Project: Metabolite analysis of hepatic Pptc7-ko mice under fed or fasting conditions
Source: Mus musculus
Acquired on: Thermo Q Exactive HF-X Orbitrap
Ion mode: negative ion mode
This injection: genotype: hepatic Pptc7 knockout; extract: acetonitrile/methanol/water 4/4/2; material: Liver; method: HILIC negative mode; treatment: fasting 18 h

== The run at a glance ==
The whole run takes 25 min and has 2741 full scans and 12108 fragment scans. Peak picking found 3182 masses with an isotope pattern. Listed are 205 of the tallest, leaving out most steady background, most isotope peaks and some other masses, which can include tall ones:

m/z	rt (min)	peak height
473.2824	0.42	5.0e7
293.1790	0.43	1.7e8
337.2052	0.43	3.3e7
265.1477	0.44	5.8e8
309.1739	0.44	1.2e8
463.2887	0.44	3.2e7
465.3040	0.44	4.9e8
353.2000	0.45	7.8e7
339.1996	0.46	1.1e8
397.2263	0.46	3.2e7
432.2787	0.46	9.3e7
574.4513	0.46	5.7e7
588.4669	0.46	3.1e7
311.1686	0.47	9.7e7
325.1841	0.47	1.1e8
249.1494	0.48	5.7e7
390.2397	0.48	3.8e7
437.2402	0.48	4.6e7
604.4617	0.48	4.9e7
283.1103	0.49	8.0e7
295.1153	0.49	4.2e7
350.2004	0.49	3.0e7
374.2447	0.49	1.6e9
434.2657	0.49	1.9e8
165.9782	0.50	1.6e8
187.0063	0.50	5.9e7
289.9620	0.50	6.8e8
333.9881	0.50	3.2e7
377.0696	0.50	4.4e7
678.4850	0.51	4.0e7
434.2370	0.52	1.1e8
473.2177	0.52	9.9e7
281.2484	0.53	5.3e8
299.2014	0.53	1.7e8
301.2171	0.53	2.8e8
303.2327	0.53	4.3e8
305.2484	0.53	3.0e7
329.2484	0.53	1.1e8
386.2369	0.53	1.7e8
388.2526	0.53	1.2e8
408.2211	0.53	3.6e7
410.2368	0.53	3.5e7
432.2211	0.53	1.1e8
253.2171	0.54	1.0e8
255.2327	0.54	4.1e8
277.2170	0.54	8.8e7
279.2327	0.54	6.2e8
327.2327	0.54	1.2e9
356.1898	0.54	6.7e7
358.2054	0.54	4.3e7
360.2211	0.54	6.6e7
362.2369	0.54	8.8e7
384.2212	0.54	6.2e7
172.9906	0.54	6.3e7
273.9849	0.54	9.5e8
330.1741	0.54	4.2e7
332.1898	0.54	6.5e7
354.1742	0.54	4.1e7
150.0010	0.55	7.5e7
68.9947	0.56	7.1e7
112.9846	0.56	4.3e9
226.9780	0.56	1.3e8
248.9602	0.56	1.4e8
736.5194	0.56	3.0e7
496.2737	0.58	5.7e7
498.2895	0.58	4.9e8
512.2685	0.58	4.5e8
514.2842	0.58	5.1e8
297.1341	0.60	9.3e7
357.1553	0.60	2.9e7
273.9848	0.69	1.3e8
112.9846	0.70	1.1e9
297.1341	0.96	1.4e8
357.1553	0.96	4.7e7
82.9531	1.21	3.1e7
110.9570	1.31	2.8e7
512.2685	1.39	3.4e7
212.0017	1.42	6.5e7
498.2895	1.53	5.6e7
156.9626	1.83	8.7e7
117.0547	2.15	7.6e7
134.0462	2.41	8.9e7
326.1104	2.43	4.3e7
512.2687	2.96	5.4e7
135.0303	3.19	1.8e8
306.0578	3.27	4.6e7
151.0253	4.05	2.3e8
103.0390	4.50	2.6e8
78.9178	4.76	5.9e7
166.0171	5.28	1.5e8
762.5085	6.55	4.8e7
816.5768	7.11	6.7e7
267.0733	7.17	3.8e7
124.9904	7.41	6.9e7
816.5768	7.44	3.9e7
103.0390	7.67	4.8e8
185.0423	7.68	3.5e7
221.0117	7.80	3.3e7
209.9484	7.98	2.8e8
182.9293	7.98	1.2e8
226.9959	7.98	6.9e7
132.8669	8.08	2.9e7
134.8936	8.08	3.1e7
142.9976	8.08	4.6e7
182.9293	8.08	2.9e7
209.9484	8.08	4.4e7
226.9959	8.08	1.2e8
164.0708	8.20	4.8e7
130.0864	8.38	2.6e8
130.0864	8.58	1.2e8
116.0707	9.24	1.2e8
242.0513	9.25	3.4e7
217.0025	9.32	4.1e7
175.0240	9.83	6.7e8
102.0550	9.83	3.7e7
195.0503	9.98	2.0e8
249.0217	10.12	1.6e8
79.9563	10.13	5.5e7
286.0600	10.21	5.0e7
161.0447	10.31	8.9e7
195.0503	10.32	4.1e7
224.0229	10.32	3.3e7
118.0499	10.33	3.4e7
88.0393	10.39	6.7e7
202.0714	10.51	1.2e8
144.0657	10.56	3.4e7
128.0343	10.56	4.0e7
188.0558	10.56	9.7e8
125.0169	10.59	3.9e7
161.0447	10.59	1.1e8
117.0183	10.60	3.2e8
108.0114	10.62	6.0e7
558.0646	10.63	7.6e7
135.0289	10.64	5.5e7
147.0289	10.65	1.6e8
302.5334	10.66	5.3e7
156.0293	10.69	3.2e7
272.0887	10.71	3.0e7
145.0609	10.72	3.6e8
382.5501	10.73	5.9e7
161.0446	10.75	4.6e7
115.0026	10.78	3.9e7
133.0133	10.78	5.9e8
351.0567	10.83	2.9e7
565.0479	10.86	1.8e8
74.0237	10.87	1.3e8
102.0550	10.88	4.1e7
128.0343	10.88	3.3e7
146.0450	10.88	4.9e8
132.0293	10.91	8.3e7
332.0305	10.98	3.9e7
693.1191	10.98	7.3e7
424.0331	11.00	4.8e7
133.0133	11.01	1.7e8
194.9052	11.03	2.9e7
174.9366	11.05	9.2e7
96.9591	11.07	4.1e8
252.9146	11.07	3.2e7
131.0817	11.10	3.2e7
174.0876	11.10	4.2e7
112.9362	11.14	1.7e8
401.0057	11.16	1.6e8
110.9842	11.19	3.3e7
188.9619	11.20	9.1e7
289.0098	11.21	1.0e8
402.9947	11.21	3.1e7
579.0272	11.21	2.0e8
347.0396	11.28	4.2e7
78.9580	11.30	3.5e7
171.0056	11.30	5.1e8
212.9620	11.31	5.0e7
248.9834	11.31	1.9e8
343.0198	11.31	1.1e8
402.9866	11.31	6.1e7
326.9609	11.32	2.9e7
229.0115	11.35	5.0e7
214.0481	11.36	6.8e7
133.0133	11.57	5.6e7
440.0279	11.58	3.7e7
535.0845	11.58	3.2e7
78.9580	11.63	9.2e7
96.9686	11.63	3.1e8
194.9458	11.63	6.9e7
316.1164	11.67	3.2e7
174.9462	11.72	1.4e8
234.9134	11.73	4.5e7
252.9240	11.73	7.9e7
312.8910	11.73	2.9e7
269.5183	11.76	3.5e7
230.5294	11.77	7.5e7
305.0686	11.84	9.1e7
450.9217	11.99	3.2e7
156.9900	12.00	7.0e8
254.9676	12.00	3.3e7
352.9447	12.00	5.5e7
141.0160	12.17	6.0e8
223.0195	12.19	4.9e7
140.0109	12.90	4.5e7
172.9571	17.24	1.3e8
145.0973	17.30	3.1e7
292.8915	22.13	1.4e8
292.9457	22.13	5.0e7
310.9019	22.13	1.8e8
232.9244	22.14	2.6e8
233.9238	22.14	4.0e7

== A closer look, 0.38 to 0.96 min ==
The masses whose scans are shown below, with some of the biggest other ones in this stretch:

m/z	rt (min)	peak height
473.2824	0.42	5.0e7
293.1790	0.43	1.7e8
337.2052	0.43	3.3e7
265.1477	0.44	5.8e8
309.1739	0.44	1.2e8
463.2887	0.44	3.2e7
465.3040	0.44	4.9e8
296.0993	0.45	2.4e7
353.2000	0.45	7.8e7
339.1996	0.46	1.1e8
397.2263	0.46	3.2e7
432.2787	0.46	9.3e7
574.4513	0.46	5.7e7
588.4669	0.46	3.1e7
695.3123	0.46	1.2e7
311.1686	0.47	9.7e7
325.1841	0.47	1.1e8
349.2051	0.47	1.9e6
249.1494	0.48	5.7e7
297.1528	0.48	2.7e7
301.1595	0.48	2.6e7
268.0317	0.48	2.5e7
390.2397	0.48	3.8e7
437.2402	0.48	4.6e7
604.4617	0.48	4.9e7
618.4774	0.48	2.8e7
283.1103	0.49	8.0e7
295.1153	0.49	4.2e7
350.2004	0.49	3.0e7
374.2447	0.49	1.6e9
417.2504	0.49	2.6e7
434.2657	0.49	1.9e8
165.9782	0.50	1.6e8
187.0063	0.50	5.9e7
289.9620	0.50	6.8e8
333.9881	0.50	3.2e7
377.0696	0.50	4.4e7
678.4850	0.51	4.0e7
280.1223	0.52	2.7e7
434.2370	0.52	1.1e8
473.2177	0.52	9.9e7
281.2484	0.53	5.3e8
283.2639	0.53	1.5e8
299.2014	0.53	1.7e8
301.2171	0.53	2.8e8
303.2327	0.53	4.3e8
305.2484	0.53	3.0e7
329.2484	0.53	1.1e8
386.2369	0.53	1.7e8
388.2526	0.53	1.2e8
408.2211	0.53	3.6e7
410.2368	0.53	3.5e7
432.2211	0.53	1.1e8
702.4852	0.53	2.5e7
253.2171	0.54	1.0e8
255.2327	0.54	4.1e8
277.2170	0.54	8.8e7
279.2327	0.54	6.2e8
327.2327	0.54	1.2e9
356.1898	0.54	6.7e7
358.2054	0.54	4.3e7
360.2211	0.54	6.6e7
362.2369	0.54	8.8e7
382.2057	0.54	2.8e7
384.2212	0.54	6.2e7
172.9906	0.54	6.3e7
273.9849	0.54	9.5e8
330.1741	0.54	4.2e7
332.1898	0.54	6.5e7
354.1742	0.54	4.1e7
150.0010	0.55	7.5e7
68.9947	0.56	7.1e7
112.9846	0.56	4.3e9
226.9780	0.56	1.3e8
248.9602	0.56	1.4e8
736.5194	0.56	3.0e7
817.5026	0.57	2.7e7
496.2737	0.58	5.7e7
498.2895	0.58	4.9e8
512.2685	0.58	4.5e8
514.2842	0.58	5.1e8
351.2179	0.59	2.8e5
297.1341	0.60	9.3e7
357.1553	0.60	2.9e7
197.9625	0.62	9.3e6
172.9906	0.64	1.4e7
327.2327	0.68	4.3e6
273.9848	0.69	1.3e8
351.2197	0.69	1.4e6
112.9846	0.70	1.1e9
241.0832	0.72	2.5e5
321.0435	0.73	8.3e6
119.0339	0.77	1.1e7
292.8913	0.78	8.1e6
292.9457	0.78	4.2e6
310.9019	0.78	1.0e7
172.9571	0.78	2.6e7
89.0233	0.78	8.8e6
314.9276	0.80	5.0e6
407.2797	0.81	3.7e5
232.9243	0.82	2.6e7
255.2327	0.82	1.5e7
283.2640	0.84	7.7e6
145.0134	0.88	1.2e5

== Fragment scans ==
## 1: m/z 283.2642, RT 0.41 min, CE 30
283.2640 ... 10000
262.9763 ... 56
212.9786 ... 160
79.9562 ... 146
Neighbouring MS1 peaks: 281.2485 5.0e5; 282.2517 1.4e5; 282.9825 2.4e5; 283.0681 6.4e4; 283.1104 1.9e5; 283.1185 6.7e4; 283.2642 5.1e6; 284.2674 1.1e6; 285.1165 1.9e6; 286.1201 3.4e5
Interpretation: Best ion formula, uncertain: C18H35O2-.

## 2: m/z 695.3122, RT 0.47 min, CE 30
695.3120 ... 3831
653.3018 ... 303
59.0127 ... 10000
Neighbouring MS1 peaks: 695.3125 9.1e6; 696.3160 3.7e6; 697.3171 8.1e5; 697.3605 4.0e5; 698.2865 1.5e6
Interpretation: Candidate ion formulas, none certain: C42H48O7P-, score 0.18. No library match.

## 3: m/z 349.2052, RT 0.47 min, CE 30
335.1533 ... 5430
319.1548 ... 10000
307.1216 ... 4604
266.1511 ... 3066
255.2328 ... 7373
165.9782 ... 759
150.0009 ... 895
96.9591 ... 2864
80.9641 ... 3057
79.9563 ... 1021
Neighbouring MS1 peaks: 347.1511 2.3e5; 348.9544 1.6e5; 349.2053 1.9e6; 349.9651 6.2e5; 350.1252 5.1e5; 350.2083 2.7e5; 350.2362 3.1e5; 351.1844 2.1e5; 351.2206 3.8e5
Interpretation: Best ion formula, uncertain: C17H33O5S-. Another ion of the same compound would help confirm this.

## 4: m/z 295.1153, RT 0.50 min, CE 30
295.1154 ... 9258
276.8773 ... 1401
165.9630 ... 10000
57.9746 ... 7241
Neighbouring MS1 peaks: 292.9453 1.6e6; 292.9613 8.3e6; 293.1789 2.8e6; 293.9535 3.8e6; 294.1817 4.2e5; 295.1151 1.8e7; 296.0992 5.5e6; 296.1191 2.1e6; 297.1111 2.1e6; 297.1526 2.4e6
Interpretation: Candidate ion formulas, none certain: C11H23N2O3S2-, score 0.84. Top candidate: [M-H]- of C11H24N2O3S2. Assuming C11H23N2O3S2-: fragment formulas: 165.9630 C3H4NO3S2-, 57.9746 CNS-. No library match.

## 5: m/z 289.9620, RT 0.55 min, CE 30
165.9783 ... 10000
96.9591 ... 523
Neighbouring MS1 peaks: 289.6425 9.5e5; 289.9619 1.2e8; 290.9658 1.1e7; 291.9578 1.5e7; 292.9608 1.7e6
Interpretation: Likely formula C9H9NO4S3 ([M-H]-, ion C9H8NO4S3-). Likely class: Benzothiazoles.
Structure candidates for C9H9NO4S3 [M-H]-, most likely first:
  O=S(=O)(O)OCCSc1nc2ccccc2s1 (in silico): 0.21
  other: 0.79
Peaks:
  96.9591 HO4S- loss of C9H7NS2
  165.9783 C7H4NS2- loss of C2H4O4S

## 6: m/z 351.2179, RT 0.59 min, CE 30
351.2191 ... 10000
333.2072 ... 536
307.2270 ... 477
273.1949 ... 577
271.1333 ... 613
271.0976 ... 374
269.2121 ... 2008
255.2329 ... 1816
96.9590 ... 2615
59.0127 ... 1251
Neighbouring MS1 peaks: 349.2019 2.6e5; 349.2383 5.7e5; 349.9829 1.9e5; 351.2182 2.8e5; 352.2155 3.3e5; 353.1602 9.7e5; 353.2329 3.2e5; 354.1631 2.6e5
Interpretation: Mass differences fit CO2 to 307.2270. No confident formula. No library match.

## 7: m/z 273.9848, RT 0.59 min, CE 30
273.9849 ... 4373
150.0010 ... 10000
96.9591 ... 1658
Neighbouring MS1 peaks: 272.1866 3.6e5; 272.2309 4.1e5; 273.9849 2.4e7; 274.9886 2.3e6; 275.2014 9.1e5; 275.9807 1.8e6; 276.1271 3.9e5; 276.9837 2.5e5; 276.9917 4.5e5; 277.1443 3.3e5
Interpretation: Best ion formula, uncertain: C9H8NO5S2-.
Peaks:
  96.9591 HO4S- loss of C9H7NOS
  150.0010 C7H4NOS- loss of C2H4O4S
  273.9849 precursor

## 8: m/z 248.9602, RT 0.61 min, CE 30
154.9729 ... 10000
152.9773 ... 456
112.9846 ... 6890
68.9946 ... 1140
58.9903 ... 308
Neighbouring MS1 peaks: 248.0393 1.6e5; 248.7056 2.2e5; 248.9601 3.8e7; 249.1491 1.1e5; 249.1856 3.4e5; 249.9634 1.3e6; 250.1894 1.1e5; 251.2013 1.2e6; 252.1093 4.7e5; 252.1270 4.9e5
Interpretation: Likely inorganic or metal-containing ion.

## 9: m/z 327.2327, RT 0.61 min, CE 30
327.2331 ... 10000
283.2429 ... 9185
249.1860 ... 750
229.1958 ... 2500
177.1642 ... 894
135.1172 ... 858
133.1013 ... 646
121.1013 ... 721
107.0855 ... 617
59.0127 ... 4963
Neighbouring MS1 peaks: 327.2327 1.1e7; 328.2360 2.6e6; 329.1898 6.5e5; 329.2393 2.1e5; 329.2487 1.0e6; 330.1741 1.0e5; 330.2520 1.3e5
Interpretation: No confident formula. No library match.

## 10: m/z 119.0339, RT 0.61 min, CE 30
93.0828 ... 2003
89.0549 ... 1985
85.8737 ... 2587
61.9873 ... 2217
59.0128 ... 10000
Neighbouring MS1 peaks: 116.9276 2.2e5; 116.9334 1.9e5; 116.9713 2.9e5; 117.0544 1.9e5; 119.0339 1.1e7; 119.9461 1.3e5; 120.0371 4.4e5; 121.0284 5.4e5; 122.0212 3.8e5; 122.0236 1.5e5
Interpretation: The ion at 59.0128 would be the monomer if this is a proton-bound dimer. Mass differences fit C2H4O2 to 59.0128. No confident formula. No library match.

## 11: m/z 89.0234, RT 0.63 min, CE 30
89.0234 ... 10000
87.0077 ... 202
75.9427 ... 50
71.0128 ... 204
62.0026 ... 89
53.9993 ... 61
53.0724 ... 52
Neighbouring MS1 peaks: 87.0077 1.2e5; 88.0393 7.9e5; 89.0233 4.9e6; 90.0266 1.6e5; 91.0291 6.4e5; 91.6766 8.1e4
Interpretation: Likely formula C3H6O3 ([M-H]-, ion C3H5O3-).

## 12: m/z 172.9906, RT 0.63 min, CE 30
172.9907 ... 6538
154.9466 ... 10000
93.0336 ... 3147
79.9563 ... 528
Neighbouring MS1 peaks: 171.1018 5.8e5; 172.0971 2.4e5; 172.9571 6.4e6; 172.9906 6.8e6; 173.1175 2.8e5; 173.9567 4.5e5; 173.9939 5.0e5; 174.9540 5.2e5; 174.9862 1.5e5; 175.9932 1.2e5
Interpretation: Ion formula C6H5O4S-; adduct and structure open. The spectrum may be mixed.

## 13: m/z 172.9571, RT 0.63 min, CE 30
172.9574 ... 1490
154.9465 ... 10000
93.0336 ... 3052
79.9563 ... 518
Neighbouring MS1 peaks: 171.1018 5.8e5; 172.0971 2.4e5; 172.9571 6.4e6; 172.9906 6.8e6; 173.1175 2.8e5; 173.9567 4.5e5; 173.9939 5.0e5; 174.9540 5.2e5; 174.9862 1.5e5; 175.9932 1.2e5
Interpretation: Likely inorganic or metal-containing ion. The spectrum may be mixed.

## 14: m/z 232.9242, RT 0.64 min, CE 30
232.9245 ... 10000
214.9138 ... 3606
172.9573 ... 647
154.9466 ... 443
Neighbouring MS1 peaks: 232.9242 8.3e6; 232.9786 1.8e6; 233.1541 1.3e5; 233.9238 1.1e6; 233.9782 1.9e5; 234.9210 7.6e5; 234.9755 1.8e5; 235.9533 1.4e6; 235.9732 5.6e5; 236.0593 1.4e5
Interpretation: Likely inorganic or metal-containing ion.

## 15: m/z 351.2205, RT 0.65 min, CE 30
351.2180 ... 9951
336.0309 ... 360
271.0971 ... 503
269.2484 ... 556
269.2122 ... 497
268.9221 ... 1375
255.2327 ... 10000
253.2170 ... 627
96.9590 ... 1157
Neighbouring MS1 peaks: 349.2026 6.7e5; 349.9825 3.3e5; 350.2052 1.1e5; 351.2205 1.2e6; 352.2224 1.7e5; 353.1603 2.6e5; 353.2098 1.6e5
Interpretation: Best ion formula, uncertain: C17H35O5S-. Another ion of the same compound would help confirm this.

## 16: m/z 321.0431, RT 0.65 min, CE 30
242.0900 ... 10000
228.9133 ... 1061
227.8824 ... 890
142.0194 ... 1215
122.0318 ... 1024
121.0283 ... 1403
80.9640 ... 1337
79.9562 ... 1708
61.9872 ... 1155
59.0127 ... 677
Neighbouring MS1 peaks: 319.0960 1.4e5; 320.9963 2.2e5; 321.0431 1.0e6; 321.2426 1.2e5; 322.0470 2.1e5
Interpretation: Best ion formula, uncertain: C15H13O6S-. This scan alone may not settle the call. Much of the strong signal is not assigned to this ion.

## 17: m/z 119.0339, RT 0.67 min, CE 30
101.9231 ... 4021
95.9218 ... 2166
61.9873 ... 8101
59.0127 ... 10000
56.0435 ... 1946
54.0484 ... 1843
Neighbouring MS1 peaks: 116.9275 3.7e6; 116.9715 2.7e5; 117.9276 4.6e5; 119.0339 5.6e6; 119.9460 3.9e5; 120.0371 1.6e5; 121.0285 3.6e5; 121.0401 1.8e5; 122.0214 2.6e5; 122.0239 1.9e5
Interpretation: The ion at 59.0127 would be the monomer if this is a proton-bound dimer. Mass differences fit C2H4O2 to 59.0127. No confident formula. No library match.

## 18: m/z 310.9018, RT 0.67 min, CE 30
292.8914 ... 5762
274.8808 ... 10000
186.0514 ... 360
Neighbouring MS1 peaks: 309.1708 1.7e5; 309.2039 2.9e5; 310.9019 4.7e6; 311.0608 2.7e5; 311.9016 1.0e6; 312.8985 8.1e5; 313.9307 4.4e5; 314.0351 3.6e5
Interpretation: Likely inorganic or metal-containing ion.

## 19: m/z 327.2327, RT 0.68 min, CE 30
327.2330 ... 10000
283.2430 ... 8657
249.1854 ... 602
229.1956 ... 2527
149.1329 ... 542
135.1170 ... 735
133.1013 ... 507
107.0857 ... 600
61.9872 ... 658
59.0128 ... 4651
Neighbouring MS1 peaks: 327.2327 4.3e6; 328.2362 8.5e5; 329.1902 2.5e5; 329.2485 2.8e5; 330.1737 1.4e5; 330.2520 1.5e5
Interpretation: No confident formula. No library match.

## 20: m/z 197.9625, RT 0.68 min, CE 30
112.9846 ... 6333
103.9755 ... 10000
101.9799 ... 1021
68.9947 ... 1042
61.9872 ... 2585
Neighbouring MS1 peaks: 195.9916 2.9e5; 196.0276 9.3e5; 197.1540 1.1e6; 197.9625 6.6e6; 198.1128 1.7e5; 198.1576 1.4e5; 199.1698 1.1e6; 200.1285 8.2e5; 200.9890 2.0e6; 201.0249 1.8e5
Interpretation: Likely inorganic or metal-containing ion.

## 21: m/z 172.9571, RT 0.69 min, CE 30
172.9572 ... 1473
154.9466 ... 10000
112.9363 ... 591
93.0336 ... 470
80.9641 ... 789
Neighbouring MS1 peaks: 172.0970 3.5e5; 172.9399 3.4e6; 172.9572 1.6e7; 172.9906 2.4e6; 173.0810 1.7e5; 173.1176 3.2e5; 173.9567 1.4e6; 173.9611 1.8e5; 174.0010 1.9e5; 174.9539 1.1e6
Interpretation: Likely inorganic or metal-containing ion.

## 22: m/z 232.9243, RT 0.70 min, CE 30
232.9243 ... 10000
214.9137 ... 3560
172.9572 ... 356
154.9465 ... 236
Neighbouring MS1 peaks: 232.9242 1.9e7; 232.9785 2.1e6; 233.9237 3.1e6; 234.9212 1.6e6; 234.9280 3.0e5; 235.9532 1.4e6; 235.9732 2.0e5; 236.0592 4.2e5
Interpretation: Likely inorganic or metal-containing ion.

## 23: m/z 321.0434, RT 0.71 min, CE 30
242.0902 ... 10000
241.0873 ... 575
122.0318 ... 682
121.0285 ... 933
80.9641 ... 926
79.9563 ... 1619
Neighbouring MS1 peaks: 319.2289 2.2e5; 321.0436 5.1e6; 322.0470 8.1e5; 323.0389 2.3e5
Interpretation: Likely formula C15H14O6S ([M-H]-, ion C15H13O6S-). Much of the strong signal is not assigned to this ion.

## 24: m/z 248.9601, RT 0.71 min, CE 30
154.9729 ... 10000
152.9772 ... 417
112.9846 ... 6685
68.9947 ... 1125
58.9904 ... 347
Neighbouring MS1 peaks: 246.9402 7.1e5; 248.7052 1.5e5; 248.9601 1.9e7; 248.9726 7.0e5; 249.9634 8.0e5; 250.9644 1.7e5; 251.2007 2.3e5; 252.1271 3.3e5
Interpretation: Likely inorganic or metal-containing ion.

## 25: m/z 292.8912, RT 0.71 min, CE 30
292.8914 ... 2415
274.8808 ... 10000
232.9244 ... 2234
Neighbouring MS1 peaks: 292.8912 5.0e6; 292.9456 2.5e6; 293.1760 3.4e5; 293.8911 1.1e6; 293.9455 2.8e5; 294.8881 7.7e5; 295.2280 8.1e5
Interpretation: Likely inorganic or metal-containing ion. This scan alone may not settle the call.

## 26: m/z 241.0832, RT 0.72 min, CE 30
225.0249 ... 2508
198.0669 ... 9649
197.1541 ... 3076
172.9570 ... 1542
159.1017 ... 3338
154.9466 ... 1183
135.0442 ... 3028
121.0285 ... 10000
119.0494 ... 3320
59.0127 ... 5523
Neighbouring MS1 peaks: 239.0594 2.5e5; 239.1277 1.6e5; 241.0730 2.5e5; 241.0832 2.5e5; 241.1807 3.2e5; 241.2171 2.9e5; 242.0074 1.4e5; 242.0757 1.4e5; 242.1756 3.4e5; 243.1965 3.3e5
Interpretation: [M-H]- of C10H14N2O5; a weak lead is Thymidine, Cc1cn(C2CC(O)C(CO)O2)c(=O)[nH]c1=O or something close to it. The spectrum may be mixed.
Structure candidates for C10H14N2O5 [M-H]-, most likely first:
  Thymidine, Cc1cn(C2CC(O)C(CO)O2)c(=O)[nH]c1=O: 0.38
  Cc1cn(C2OCC(O)C2CO)c(=O)nc1O: 0.06
  CC(=O)C1=NC(=O)N(C2CC(O)C(CO)O2)C1: 0.05
  Cc1c[nH]c(=O)c(C2CC(O)C(CO)O2)[n+]1[O-]: 0.04
  Cc1cn(C2CC(O)C(O)CO2)c(=O)[nH]c1=O: 0.03
  other: 0.44
Peaks:
  59.0127 C2H3O2- loss of C8H10N2O3
  119.0494 C8H7O- loss of C2H6N2O4
  121.0285 C7H5O2- loss of C3H8N2O3
  135.0442 C8H7O2- loss of C2H6N2O3

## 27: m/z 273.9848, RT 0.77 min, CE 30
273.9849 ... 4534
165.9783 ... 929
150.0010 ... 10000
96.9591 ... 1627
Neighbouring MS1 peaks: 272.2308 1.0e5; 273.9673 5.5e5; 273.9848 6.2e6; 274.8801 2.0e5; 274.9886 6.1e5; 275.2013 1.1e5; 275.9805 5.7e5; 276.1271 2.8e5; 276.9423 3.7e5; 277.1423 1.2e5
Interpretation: Best ion formula, uncertain: C9H8NO5S2-.
Peaks:
  96.9591 HO4S- loss of C9H7NOS
  150.0010 C7H4NOS- loss of C2H4O4S
  165.9783 C7H4NS2- loss of C2H4O5
  273.9849 precursor

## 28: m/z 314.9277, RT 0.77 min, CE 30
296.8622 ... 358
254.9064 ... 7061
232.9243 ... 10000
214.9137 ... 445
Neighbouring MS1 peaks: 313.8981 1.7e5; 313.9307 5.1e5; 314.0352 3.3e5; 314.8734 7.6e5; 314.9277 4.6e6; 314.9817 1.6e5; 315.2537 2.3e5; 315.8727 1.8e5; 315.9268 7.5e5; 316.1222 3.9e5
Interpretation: Likely inorganic or metal-containing ion.

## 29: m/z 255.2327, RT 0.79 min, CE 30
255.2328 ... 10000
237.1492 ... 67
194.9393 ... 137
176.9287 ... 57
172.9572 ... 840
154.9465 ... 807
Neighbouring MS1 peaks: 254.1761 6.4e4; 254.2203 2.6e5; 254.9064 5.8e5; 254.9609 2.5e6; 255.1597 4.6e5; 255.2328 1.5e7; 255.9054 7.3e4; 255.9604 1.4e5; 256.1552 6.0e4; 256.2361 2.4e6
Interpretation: Likely formula C16H32O2 ([M-H]-, ion C16H31O2-).

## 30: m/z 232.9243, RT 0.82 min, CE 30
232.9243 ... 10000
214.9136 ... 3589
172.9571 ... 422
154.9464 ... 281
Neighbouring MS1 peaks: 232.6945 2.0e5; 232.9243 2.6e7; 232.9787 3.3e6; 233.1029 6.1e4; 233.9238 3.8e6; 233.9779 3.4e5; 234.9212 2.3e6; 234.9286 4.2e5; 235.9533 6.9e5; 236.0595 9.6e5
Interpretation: Likely inorganic or metal-containing ion.

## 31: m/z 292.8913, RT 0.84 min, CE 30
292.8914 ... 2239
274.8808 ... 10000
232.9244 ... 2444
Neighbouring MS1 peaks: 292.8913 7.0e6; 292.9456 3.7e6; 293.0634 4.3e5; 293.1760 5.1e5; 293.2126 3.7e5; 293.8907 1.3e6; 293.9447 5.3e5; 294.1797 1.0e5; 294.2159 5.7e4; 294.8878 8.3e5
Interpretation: Best ion formula, uncertain: C5H3Cl2O8S-.
Peaks:
  232.9244 C4H3Cl2O7- loss of COS
  274.8808 C5HCl2O7S- loss of H2O
  292.8914 precursor

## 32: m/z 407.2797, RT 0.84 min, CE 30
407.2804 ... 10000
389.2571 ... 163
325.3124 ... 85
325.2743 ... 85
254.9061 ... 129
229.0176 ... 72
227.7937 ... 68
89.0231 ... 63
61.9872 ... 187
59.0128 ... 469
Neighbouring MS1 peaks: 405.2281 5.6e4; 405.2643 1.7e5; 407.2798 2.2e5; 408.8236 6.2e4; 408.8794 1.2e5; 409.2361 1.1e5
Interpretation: No confident formula. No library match.

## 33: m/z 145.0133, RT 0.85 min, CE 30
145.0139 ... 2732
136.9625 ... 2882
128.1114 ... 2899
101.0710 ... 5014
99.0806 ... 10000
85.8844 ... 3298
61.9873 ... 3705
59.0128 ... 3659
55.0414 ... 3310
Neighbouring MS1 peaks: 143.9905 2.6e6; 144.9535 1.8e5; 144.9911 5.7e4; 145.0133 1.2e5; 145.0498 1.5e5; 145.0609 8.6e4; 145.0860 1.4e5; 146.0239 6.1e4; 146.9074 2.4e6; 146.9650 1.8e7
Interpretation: Best ion formula, uncertain: C5H5O5-. The spectrum may be mixed.

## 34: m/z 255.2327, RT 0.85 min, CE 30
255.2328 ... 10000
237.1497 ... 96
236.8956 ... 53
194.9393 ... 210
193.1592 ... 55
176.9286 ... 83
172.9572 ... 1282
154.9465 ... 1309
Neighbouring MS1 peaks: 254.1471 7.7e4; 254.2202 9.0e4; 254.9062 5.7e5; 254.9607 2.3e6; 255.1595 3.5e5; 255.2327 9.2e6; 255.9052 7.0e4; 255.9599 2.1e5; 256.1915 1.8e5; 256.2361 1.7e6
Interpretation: Likely formula C16H32O2 ([M-H]-, ion C16H31O2-).

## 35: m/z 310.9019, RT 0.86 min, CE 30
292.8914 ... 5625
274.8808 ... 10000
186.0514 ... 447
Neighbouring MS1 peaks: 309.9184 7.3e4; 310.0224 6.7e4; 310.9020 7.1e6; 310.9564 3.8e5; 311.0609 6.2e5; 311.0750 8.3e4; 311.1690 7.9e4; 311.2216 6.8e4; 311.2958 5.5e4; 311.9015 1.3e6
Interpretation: Likely inorganic or metal-containing ion.

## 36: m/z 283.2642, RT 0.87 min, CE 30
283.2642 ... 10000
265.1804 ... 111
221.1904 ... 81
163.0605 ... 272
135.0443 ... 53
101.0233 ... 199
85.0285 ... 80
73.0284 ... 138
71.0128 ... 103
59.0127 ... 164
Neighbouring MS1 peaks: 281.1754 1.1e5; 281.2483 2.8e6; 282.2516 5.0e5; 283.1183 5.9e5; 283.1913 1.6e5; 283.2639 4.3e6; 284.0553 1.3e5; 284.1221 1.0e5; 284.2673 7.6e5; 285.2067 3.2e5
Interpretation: No confident formula. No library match.

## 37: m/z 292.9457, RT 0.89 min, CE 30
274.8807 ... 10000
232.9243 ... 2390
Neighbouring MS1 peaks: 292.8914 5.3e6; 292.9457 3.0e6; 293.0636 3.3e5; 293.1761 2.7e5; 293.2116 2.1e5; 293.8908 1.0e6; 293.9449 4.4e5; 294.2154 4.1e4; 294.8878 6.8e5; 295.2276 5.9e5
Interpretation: Likely inorganic or metal-containing ion. This scan alone may not settle the call. The spectrum may be mixed.

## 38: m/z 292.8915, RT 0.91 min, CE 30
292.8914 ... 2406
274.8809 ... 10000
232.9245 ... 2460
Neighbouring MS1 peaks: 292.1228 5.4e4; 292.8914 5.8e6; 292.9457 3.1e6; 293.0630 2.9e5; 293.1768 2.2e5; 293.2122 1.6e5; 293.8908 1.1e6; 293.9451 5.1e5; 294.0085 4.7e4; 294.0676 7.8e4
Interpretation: Best ion formula, uncertain: C5H3Cl2O8S-.
Peaks:
  232.9245 C4H3Cl2O7- loss of COS
  274.8809 C5HCl2O7S- loss of H2O
  292.8914 precursor

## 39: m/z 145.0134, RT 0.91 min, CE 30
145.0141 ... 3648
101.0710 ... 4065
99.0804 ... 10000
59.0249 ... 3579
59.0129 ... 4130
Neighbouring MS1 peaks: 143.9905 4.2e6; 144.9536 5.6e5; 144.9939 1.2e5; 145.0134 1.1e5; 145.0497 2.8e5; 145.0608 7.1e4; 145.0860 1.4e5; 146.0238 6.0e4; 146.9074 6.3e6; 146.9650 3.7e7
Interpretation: Best ion formula, uncertain: C5H5O5-. This scan alone may not settle the call. The spectrum may be mixed.

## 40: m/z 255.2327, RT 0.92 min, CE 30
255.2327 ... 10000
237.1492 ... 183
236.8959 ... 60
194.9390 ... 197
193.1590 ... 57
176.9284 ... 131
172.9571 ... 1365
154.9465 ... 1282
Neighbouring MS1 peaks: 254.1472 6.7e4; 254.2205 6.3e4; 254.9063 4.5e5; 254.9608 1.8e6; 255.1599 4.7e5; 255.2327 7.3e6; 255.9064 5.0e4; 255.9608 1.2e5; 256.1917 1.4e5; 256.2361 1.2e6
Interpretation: Best ion formula, uncertain: C16H31O2-. Possibly formed in the source.

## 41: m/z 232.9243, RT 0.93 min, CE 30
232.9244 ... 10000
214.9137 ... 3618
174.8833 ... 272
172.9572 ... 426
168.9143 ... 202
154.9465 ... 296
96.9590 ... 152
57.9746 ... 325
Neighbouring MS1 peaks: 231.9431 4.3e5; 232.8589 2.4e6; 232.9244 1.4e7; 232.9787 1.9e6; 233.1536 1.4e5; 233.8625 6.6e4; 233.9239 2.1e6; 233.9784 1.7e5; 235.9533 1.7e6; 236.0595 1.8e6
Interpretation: Likely inorganic or metal-containing ion.

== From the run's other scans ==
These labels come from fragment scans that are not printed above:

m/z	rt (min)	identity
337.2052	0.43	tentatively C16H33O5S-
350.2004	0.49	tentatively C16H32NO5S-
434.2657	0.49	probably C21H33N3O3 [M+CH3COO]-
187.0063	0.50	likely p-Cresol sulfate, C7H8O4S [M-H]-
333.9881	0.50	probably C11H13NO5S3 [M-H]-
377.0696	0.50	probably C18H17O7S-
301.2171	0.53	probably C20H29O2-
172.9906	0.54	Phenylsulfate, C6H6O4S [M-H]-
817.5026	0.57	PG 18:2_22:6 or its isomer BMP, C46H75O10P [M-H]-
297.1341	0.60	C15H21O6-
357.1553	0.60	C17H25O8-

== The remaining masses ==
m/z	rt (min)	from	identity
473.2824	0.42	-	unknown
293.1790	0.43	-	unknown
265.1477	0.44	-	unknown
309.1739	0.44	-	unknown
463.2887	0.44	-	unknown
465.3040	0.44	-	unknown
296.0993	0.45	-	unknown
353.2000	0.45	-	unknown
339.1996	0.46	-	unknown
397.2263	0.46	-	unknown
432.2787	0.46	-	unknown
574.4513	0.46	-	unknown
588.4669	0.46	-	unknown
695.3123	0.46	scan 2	unknown
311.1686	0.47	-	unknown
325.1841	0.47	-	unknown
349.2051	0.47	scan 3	tentatively C17H33O5S-
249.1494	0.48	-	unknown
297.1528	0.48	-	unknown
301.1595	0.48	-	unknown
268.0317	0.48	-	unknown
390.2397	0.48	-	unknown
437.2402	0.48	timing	probably [M+NO3]- of the molecule that gives 434.2657 (C21H33N3O3)
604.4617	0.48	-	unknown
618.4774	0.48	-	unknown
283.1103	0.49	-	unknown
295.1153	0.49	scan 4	unknown
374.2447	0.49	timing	probably [M-H]- of the molecule that gives 434.2657 (C21H33N3O3)
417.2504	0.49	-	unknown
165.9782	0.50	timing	probably an in-source fragment of the molecule that gives 289.9620 (C9H9NO4S3)
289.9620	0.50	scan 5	probably C9H9NO4S3 [M-H]-
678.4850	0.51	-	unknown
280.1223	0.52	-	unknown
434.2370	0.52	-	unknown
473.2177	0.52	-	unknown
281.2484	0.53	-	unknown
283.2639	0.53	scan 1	tentatively C18H35O2-
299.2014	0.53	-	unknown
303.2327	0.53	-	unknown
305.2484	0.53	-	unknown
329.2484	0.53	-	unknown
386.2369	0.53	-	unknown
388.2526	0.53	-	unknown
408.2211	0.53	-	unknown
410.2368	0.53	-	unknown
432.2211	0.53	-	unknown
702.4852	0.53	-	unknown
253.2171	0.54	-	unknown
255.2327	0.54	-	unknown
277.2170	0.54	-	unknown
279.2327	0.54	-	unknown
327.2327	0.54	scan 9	unknown
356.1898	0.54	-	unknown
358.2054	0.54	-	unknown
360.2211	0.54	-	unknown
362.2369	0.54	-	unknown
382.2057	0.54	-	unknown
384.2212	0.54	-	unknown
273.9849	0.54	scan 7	tentatively C9H8NO5S2-
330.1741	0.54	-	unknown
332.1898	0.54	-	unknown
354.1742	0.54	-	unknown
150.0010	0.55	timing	probably an in-source fragment of the molecule that gives 273.9849 (tentatively C9H8NO5S2-)
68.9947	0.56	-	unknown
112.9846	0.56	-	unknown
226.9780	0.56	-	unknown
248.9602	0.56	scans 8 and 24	probably an inorganic or metal-containing ion
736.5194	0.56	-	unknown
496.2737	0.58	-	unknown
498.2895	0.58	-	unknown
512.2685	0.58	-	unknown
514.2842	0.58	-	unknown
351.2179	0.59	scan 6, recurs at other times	unknown (perhaps background, or a peak's tail)
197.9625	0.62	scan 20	probably an inorganic or metal-containing ion
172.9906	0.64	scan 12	probably C6H5O4S- (the spectrum may be mixed)
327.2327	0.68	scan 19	unknown
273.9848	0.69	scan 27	tentatively C9H8NO5S2-
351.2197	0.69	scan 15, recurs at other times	tentatively C17H35O5S- (perhaps background, or a peak's tail)
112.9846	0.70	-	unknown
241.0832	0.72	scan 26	tentatively Thymidine or an isomer, C10H14N2O5 [M-H]- (the spectrum may be mixed)
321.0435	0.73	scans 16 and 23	probably C15H14O6S [M-H]- (the spectrum may be mixed)
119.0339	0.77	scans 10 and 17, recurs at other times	unknown (perhaps background, or a peak's tail)
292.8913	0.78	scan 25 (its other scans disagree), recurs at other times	probably an inorganic or metal-containing ion (perhaps background, or a peak's tail)
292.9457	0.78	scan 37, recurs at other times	probably an inorganic or metal-containing ion (perhaps background, or a peak's tail)
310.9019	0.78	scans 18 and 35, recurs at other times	probably an inorganic or metal-containing ion (perhaps background, or a peak's tail)
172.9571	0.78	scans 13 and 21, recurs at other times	probably an inorganic or metal-containing ion (perhaps background, or a peak's tail)
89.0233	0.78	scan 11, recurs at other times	probably C3H6O3 [M-H]- (perhaps background, or a peak's tail)
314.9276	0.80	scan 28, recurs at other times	probably an inorganic or metal-containing ion (perhaps background, or a peak's tail)
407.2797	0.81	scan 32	unknown
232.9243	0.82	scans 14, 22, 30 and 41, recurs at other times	probably an inorganic or metal-containing ion (perhaps background, or a peak's tail)
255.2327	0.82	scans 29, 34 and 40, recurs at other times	probably C16H32O2 [M-H]- (perhaps background, or a peak's tail)
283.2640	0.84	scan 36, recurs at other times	unknown (perhaps background, or a peak's tail)
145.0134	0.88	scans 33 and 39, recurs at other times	tentatively C5H5O5- (the spectrum may be mixed) (perhaps background, or a peak's tail)

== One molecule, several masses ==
- At 0.49 min, 3 masses probably come from one molecule, C21H33N3O3: 434.2657 [M+CH3COO]-, 374.2447 [M-H]- and 437.2402 [M+NO3]-.
- At 0.50 min, 2 masses probably come from one molecule, C9H9NO4S3: 289.9620 [M-H]- and 165.9782 fragment.